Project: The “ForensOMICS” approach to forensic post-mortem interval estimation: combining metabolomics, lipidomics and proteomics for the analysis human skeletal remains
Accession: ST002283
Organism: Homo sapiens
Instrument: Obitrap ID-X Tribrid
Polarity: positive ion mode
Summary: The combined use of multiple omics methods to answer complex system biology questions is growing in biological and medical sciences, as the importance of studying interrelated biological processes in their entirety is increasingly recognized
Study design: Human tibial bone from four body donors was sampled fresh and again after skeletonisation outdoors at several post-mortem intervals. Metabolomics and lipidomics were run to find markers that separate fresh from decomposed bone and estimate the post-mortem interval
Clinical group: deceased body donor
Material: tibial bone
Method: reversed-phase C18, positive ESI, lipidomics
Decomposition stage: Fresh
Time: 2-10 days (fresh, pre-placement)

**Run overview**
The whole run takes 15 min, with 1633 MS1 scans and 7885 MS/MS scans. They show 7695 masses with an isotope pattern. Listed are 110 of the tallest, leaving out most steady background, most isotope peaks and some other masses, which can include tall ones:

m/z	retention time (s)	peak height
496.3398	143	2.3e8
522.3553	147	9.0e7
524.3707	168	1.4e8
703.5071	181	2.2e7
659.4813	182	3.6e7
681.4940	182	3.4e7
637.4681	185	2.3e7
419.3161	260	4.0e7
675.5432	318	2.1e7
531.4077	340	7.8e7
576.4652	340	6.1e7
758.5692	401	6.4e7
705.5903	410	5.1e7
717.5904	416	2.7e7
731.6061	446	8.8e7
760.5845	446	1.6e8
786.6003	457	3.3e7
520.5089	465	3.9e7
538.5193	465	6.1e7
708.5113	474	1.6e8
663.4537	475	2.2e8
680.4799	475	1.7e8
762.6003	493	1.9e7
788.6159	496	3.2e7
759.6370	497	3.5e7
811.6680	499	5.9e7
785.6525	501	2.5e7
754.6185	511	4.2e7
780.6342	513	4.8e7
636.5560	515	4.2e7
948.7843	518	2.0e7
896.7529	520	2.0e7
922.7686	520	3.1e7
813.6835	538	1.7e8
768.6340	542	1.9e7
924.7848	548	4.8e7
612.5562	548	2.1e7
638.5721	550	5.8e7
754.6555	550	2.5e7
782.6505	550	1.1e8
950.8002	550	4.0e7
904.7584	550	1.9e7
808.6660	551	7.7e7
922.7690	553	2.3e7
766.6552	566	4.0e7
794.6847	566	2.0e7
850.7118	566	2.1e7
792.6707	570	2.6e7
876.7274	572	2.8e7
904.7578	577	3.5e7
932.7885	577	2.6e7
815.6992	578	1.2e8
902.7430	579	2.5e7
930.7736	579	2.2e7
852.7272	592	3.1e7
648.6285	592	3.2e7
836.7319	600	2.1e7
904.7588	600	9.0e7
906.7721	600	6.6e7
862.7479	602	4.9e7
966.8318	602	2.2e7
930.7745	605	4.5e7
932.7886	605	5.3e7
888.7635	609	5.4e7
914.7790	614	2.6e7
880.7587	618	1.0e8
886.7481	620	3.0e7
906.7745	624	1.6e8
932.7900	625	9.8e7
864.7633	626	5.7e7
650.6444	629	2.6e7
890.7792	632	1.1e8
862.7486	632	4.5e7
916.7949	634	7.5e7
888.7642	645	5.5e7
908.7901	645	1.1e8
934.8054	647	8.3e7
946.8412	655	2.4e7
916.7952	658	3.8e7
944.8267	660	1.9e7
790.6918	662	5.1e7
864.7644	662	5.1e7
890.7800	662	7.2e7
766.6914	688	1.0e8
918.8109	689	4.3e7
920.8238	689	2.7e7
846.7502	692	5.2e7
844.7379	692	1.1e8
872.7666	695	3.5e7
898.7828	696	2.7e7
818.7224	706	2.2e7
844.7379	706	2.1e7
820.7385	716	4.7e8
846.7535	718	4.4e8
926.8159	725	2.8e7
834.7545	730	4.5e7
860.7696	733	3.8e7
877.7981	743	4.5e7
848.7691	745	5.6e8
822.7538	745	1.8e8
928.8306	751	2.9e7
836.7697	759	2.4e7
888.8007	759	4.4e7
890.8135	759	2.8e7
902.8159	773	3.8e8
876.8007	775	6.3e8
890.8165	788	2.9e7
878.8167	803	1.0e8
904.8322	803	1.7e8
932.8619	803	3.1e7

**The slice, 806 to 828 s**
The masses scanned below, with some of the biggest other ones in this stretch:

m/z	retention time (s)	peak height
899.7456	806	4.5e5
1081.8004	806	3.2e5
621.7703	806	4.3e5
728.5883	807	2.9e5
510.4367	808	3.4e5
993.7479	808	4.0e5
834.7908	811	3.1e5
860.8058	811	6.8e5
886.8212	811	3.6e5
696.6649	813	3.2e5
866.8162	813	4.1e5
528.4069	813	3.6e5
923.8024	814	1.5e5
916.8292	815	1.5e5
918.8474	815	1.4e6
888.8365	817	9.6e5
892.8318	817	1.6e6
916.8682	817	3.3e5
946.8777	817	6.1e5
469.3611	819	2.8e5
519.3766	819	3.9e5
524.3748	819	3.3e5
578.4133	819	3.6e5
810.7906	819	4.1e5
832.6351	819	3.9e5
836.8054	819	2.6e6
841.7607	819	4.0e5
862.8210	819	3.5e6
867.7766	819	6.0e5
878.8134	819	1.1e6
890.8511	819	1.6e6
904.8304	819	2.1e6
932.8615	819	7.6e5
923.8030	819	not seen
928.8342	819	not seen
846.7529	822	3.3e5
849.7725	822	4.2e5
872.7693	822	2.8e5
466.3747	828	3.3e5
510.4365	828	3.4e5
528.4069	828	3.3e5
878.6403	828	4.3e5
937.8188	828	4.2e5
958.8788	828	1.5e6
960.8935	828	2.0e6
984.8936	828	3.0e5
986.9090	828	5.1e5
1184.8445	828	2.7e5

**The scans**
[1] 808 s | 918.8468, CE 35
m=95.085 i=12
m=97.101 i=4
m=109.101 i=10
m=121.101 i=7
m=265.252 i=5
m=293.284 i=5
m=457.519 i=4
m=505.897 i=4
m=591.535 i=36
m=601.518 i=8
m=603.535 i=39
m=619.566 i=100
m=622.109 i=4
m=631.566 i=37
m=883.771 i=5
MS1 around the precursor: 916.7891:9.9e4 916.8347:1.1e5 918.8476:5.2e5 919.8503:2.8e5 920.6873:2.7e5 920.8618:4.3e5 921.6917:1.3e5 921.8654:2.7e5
triacylglycerol; TG 55:2; C58H108O6; [M+NH4]+. Only the total of carbons and double bonds is known.
Peak formulas, by exact mass:
- m/z 95.085 C7H11+
- m/z 97.101 C7H13+
- m/z 109.101 C8H13+
- m/z 121.101 C9H13+
- m/z 265.252 C18H33O+
- m/z 293.284 C20H37O+
- m/z 591.535 C38H71O4+
- m/z 603.535 C39H71O4+
- m/z 619.566 C40H75O4+
- m/z 631.566 C41H75O4+

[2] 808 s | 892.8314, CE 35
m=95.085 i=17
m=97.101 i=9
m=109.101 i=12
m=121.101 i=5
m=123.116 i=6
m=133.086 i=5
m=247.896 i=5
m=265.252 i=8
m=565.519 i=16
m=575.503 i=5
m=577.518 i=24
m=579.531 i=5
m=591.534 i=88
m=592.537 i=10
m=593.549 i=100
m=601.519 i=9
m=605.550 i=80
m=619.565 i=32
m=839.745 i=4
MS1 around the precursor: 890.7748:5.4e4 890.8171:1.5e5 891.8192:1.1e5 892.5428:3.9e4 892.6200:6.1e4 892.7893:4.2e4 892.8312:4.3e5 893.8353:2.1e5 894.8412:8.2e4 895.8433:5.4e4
Lipid: TG 53:1 (C56H106O6, [M+NH4]+). Sum composition; the individual chains are not resolved.
Peak formulas, by exact mass:
- m/z 95.085 C7H11+
- m/z 97.101 C7H13+
- m/z 109.101 C8H13+
- m/z 121.101 C9H13+
- m/z 123.116 C9H15+
- m/z 265.252 C18H33O+
- m/z 565.519 C36H69O4+
- m/z 577.518 C37H69O4+
- m/z 591.534 C38H71O4+
- m/z 593.549 C38H73O4+
- m/z 605.550 C39H73O4+
- m/z 619.565 C40H75O4+

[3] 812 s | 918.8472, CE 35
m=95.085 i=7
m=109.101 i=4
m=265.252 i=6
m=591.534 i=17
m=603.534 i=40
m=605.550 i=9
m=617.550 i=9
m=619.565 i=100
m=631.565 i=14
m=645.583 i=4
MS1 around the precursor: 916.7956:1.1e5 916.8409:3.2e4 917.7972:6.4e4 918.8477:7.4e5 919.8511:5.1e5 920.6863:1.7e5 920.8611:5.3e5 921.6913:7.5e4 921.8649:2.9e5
Level 3: TG 55:2 | C58H108O6 | [M+NH4]+. Only the total of carbons and double bonds is known.
Peak formulas, by exact mass:
- m/z 95.085 C7H11+
- m/z 109.101 C8H13+
- m/z 265.252 C18H33O+
- m/z 591.534 C38H71O4+
- m/z 603.534 C39H71O4+
- m/z 605.550 C39H73O4+
- m/z 617.550 C40H73O4+
- m/z 619.565 C40H75O4+
- m/z 631.565 C41H75O4+
- m/z 645.583 C42H77O4+

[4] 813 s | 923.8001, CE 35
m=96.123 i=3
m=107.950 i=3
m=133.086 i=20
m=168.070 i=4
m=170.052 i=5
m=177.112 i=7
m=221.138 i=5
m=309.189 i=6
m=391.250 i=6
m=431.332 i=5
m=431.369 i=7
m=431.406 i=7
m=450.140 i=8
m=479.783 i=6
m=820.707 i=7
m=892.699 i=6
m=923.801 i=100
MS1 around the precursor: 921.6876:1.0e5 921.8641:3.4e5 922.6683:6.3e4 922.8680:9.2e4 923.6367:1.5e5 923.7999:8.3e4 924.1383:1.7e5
Best ion formula, uncertain: C58H108NaO6+. This ion alone may not settle the call. The spectrum may be mixed.

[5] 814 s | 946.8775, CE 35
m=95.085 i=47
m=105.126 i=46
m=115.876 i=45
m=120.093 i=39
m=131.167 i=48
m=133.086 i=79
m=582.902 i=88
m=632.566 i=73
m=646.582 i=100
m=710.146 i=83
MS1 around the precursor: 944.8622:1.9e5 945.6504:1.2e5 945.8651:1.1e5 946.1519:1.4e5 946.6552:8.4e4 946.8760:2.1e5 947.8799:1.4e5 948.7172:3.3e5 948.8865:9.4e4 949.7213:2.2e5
Best ion formula, uncertain: C60H116NO6+. This scan alone may not settle the call.

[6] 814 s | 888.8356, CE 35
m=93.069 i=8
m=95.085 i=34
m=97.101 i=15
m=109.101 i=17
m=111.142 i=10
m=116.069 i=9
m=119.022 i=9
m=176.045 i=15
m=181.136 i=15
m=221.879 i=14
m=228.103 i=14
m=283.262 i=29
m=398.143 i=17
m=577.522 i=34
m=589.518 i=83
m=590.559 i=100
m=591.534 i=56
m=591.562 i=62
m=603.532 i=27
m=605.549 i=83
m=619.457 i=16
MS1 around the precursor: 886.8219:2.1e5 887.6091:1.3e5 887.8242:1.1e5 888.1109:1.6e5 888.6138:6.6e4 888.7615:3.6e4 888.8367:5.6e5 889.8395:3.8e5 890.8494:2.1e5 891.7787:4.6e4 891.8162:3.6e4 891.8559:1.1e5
Best ion formula, uncertain: C57H110NO5+. Estimated probability 0.77.
Peak formulas, by exact mass:
- m/z 93.069 C7H9+
- m/z 95.085 C7H11+
- m/z 97.101 C7H13+
- m/z 109.101 C8H13+
- m/z 283.262 C18H35O2+
- m/z 589.518 C38H69O4+
- m/z 591.534 C38H71O4+
- m/z 603.532 C39H71O4+
- m/z 605.549 C39H73O4+

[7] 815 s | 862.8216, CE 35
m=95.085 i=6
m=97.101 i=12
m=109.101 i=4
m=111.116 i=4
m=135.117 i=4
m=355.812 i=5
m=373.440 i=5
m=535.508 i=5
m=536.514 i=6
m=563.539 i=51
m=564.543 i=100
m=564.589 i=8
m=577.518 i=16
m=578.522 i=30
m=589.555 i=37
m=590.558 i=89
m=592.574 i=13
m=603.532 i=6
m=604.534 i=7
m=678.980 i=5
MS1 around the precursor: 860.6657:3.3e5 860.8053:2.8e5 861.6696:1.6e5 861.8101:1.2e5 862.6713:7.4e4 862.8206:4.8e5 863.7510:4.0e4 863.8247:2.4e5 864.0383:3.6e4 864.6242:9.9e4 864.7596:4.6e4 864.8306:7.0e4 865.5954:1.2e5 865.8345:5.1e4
Composition C55H108NO5+; not identified further.

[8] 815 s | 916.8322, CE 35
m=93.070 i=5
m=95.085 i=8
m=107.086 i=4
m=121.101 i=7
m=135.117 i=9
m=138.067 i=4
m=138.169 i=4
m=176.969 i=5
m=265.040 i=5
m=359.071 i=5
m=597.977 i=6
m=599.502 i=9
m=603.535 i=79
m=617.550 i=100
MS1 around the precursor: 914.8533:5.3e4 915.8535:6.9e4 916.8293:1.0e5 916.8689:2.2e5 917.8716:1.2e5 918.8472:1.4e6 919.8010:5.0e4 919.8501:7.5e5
Best ion formula, uncertain: C58H110NO6+. The spectrum may be mixed.
Peak formulas, by exact mass:
- m/z 93.070 C7H9+
- m/z 95.085 C7H11+
- m/z 107.086 C8H11+
- m/z 121.101 C9H13+
- m/z 135.117 C10H15+
- m/z 603.535 C39H71O4+
- m/z 617.550 C40H73O4+

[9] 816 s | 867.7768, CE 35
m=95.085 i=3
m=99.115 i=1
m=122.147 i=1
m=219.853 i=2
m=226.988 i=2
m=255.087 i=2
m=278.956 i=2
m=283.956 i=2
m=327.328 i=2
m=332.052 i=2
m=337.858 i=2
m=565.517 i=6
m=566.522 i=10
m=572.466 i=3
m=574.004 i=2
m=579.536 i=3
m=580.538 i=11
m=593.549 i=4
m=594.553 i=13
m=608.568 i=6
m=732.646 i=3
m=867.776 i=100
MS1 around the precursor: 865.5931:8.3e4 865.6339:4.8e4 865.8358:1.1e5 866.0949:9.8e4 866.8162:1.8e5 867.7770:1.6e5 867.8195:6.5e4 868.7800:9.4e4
Composition C55H104NaO5+; not identified further. This ion alone may not settle the call.

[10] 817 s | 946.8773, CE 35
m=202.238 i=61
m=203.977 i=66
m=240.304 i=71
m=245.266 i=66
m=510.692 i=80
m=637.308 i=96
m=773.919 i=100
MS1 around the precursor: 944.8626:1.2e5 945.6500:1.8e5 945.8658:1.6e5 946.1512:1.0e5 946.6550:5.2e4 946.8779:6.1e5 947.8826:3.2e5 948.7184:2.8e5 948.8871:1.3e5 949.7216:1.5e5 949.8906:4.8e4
Best ion formula, uncertain: C60H116NO6+. This scan alone may not settle the call. Some main peaks are unassigned, so the spectrum may be mixed.

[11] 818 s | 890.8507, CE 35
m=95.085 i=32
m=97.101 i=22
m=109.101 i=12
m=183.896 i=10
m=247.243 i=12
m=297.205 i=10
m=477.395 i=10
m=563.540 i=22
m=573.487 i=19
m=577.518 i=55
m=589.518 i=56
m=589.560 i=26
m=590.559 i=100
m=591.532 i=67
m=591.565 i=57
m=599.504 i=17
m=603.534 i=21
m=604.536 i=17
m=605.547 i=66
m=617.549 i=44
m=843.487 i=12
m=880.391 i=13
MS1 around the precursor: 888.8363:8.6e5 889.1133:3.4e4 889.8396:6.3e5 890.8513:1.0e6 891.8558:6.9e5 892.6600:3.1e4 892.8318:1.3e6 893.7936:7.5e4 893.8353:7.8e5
Composition C57H112NO5+; not identified further. This scan alone may not settle the call.

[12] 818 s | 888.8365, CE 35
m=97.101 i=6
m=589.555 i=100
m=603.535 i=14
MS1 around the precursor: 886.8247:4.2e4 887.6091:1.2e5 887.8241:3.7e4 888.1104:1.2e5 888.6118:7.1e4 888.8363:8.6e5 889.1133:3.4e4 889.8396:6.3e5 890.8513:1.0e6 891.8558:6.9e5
TG O-54:3, C57H106O5, [M+NH4]+ (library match). Sum composition; the individual chains are not resolved.
Peak formulas, by exact mass:
- m/z 97.101 C7H13+
- m/z 589.555 C39H73O3+
- m/z 603.535 C39H71O4+

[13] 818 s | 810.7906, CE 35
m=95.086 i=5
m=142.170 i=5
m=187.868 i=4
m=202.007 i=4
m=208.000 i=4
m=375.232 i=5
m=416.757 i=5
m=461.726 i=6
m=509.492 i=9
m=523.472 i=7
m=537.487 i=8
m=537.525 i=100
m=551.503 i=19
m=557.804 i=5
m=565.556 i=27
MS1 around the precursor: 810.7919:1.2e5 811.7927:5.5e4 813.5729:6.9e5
Best ion formula, uncertain: C51H104NO5+.
Peak formulas, by exact mass:
- m/z 95.086 C7H11+
- m/z 509.492 C33H65O3+
- m/z 537.525 C35H69O3+
- m/z 565.556 C37H73O3+

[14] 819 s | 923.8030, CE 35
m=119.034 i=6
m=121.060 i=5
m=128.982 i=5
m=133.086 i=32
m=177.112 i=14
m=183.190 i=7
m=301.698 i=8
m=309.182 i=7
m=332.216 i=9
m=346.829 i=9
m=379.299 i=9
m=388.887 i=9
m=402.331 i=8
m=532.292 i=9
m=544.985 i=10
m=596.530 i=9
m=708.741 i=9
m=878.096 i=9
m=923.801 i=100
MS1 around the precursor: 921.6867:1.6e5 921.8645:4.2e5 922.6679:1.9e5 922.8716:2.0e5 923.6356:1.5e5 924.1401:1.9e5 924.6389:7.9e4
Composition C58H108NaO6+; not identified further. This ion alone may not settle the call.

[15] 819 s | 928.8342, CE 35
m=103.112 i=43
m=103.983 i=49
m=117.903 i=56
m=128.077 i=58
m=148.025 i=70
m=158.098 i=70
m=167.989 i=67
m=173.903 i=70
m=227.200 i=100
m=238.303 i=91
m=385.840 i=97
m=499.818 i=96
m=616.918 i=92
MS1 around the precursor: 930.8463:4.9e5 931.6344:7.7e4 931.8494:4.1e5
Best ion formula, uncertain: C59H110NO6+.

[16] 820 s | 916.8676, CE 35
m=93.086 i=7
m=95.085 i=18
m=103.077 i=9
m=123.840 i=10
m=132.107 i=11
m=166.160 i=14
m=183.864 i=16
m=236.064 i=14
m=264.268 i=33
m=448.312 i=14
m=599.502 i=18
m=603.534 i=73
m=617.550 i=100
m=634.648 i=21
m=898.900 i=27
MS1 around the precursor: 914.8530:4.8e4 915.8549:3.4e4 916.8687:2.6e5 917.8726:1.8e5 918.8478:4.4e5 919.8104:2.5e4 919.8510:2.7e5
Best ion formula, uncertain: C59H114NO5+. This scan alone may not settle the call. Estimated probability 0.84.
Peak formulas, by exact mass:
- m/z 95.085 C7H11+
- m/z 166.160 C11H20N+
- m/z 264.268 C18H34N+
- m/z 603.534 C39H71O4+
- m/z 617.550 C40H73O4+
- m/z 634.648 C42H84NO2+

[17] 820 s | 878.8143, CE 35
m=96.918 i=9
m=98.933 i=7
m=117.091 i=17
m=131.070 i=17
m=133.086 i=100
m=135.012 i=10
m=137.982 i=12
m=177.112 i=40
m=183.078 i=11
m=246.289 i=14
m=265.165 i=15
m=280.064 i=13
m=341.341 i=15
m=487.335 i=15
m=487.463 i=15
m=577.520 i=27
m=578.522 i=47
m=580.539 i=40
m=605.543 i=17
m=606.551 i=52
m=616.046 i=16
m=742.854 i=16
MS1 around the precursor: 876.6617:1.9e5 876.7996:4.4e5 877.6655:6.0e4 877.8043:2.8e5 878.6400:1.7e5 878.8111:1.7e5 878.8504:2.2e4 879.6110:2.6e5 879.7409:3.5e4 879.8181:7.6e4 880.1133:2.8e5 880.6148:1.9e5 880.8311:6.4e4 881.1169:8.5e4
Composition C55H108NO6+; not identified further. This scan alone may not settle the call. The spectrum may be mixed.

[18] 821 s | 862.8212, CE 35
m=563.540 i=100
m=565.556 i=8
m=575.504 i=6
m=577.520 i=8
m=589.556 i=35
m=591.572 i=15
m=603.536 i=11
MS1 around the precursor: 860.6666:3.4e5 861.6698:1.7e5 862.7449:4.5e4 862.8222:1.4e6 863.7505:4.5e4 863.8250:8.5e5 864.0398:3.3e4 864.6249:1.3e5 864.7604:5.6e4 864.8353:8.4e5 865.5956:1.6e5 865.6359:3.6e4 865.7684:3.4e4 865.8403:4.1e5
Best ion formula, uncertain: C55H108NO5+.
Peak formulas, by exact mass:
- m/z 563.540 C37H71O3+
- m/z 565.556 C37H73O3+
- m/z 577.520 C37H69O4+
- m/z 589.556 C39H73O3+
- m/z 591.572 C39H75O3+

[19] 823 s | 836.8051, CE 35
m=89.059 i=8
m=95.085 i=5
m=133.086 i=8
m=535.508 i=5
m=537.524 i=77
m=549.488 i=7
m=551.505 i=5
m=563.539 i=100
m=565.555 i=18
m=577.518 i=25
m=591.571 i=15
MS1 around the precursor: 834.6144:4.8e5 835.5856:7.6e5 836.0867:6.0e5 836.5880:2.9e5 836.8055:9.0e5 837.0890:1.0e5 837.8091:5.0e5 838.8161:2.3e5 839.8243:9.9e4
Best ion formula, uncertain: C53H106NO5+.
Peak formulas, by exact mass:
- m/z 95.085 C7H11+
- m/z 535.508 C35H67O3+
- m/z 537.524 C35H69O3+
- m/z 563.539 C37H71O3+
- m/z 565.555 C37H73O3+
- m/z 591.571 C39H75O3+

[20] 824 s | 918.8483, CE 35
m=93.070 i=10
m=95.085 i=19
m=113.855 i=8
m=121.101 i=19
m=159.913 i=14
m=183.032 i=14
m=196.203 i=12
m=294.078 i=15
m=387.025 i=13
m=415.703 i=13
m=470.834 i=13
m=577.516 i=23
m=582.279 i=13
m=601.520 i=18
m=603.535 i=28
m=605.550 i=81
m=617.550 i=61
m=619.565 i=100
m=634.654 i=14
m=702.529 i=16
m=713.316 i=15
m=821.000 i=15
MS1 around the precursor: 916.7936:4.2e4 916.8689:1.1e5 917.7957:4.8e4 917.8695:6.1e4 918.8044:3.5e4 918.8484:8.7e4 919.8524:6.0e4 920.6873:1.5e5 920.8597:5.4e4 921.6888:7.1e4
triacylglycerol; TG 55:2; C58H108O6; [M+NH4]+. Only the total of carbons and double bonds is known.
Peak formulas, by exact mass:
- m/z 93.070 C7H9+
- m/z 95.085 C7H11+
- m/z 121.101 C9H13+
- m/z 577.516 C37H69O4+
- m/z 603.535 C39H71O4+
- m/z 605.550 C39H73O4+
- m/z 617.550 C40H73O4+
- m/z 619.565 C40H75O4+

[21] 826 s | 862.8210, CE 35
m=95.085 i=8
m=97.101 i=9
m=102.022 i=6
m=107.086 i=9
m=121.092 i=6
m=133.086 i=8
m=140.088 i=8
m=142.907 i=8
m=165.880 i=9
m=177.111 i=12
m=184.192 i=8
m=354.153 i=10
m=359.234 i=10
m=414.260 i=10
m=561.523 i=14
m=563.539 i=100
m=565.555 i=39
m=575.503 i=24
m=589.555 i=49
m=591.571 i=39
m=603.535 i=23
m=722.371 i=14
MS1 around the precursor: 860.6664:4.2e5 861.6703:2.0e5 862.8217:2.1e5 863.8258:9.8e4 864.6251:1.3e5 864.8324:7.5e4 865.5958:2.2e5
Best ion formula, uncertain: C55H108NO5+.
Peak formulas, by exact mass:
- m/z 95.085 C7H11+
- m/z 97.101 C7H13+
- m/z 107.086 C8H11+
- m/z 561.523 C37H69O3+
- m/z 563.539 C37H71O3+
- m/z 565.555 C37H73O3+
- m/z 589.555 C39H73O3+
- m/z 591.571 C39H75O3+

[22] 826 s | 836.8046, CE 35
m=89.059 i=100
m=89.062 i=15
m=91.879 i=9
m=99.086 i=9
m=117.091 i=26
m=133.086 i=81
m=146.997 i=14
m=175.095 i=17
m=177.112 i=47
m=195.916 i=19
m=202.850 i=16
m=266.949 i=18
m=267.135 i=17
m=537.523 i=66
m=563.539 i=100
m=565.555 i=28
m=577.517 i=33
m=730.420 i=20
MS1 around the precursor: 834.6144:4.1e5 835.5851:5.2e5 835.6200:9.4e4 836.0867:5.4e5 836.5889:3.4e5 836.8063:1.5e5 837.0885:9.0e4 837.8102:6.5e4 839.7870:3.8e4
C53H106NO5+; most likely C53H102O5 as [M+NH4]+. No structure assigned. Estimated probability 0.96. Likely class: Glycerolipids.
Peak formulas, by exact mass:
- m/z 117.091 C6H13O2+
- m/z 537.523 C35H69O3+
- m/z 563.539 C37H71O3+
- m/z 565.555 C37H73O3+

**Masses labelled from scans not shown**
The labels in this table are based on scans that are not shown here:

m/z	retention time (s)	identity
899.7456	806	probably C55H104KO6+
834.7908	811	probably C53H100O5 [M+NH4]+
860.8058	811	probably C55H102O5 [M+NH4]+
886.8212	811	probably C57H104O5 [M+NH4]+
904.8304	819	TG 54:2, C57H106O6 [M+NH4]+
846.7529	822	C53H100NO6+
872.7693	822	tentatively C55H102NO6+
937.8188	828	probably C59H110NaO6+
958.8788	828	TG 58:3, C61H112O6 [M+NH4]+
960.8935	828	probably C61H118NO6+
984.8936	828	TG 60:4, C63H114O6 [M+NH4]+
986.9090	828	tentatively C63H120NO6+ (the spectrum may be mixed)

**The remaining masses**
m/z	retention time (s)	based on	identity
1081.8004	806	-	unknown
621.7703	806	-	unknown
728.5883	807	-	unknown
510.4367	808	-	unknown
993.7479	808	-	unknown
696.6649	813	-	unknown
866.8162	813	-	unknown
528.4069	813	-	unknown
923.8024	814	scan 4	tentatively C58H108NaO6+ (the spectrum may be mixed)
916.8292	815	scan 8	tentatively C58H110NO6+ (the spectrum may be mixed)
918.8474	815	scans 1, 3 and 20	TG 55:2, C58H108O6 [M+NH4]+
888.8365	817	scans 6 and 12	putatively TG O-54:3, C57H106O5 [M+NH4]+
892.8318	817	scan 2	TG 53:1, C56H106O6 [M+NH4]+
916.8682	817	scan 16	tentatively C59H114NO5+
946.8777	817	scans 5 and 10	tentatively C60H116NO6+
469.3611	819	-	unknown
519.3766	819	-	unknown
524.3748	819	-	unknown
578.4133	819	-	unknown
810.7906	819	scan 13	tentatively C51H104NO5+
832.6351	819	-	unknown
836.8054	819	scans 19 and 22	probably C53H102O5 [M+NH4]+
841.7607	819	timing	probably [M+Na]+ of the molecule that gives 836.8054 (C53H102O5)
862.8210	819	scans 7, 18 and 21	probably C55H108NO5+
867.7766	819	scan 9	probably C55H104NaO5+
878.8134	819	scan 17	probably C55H108NO6+ (the spectrum may be mixed)
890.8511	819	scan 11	probably C57H112NO5+
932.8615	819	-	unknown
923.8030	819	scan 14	probably C58H108NaO6+ (not in the survey scan, so doubtful)
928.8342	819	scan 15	tentatively C59H110NO6+ (not in the survey scan, so doubtful)
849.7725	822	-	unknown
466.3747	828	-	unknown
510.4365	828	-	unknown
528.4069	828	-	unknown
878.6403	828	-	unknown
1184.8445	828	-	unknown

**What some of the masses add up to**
- At 819 s, 2 masses probably come from one molecule, C53H102O5: 836.8054 [M+NH4]+ and 841.7607 [M+Na]+.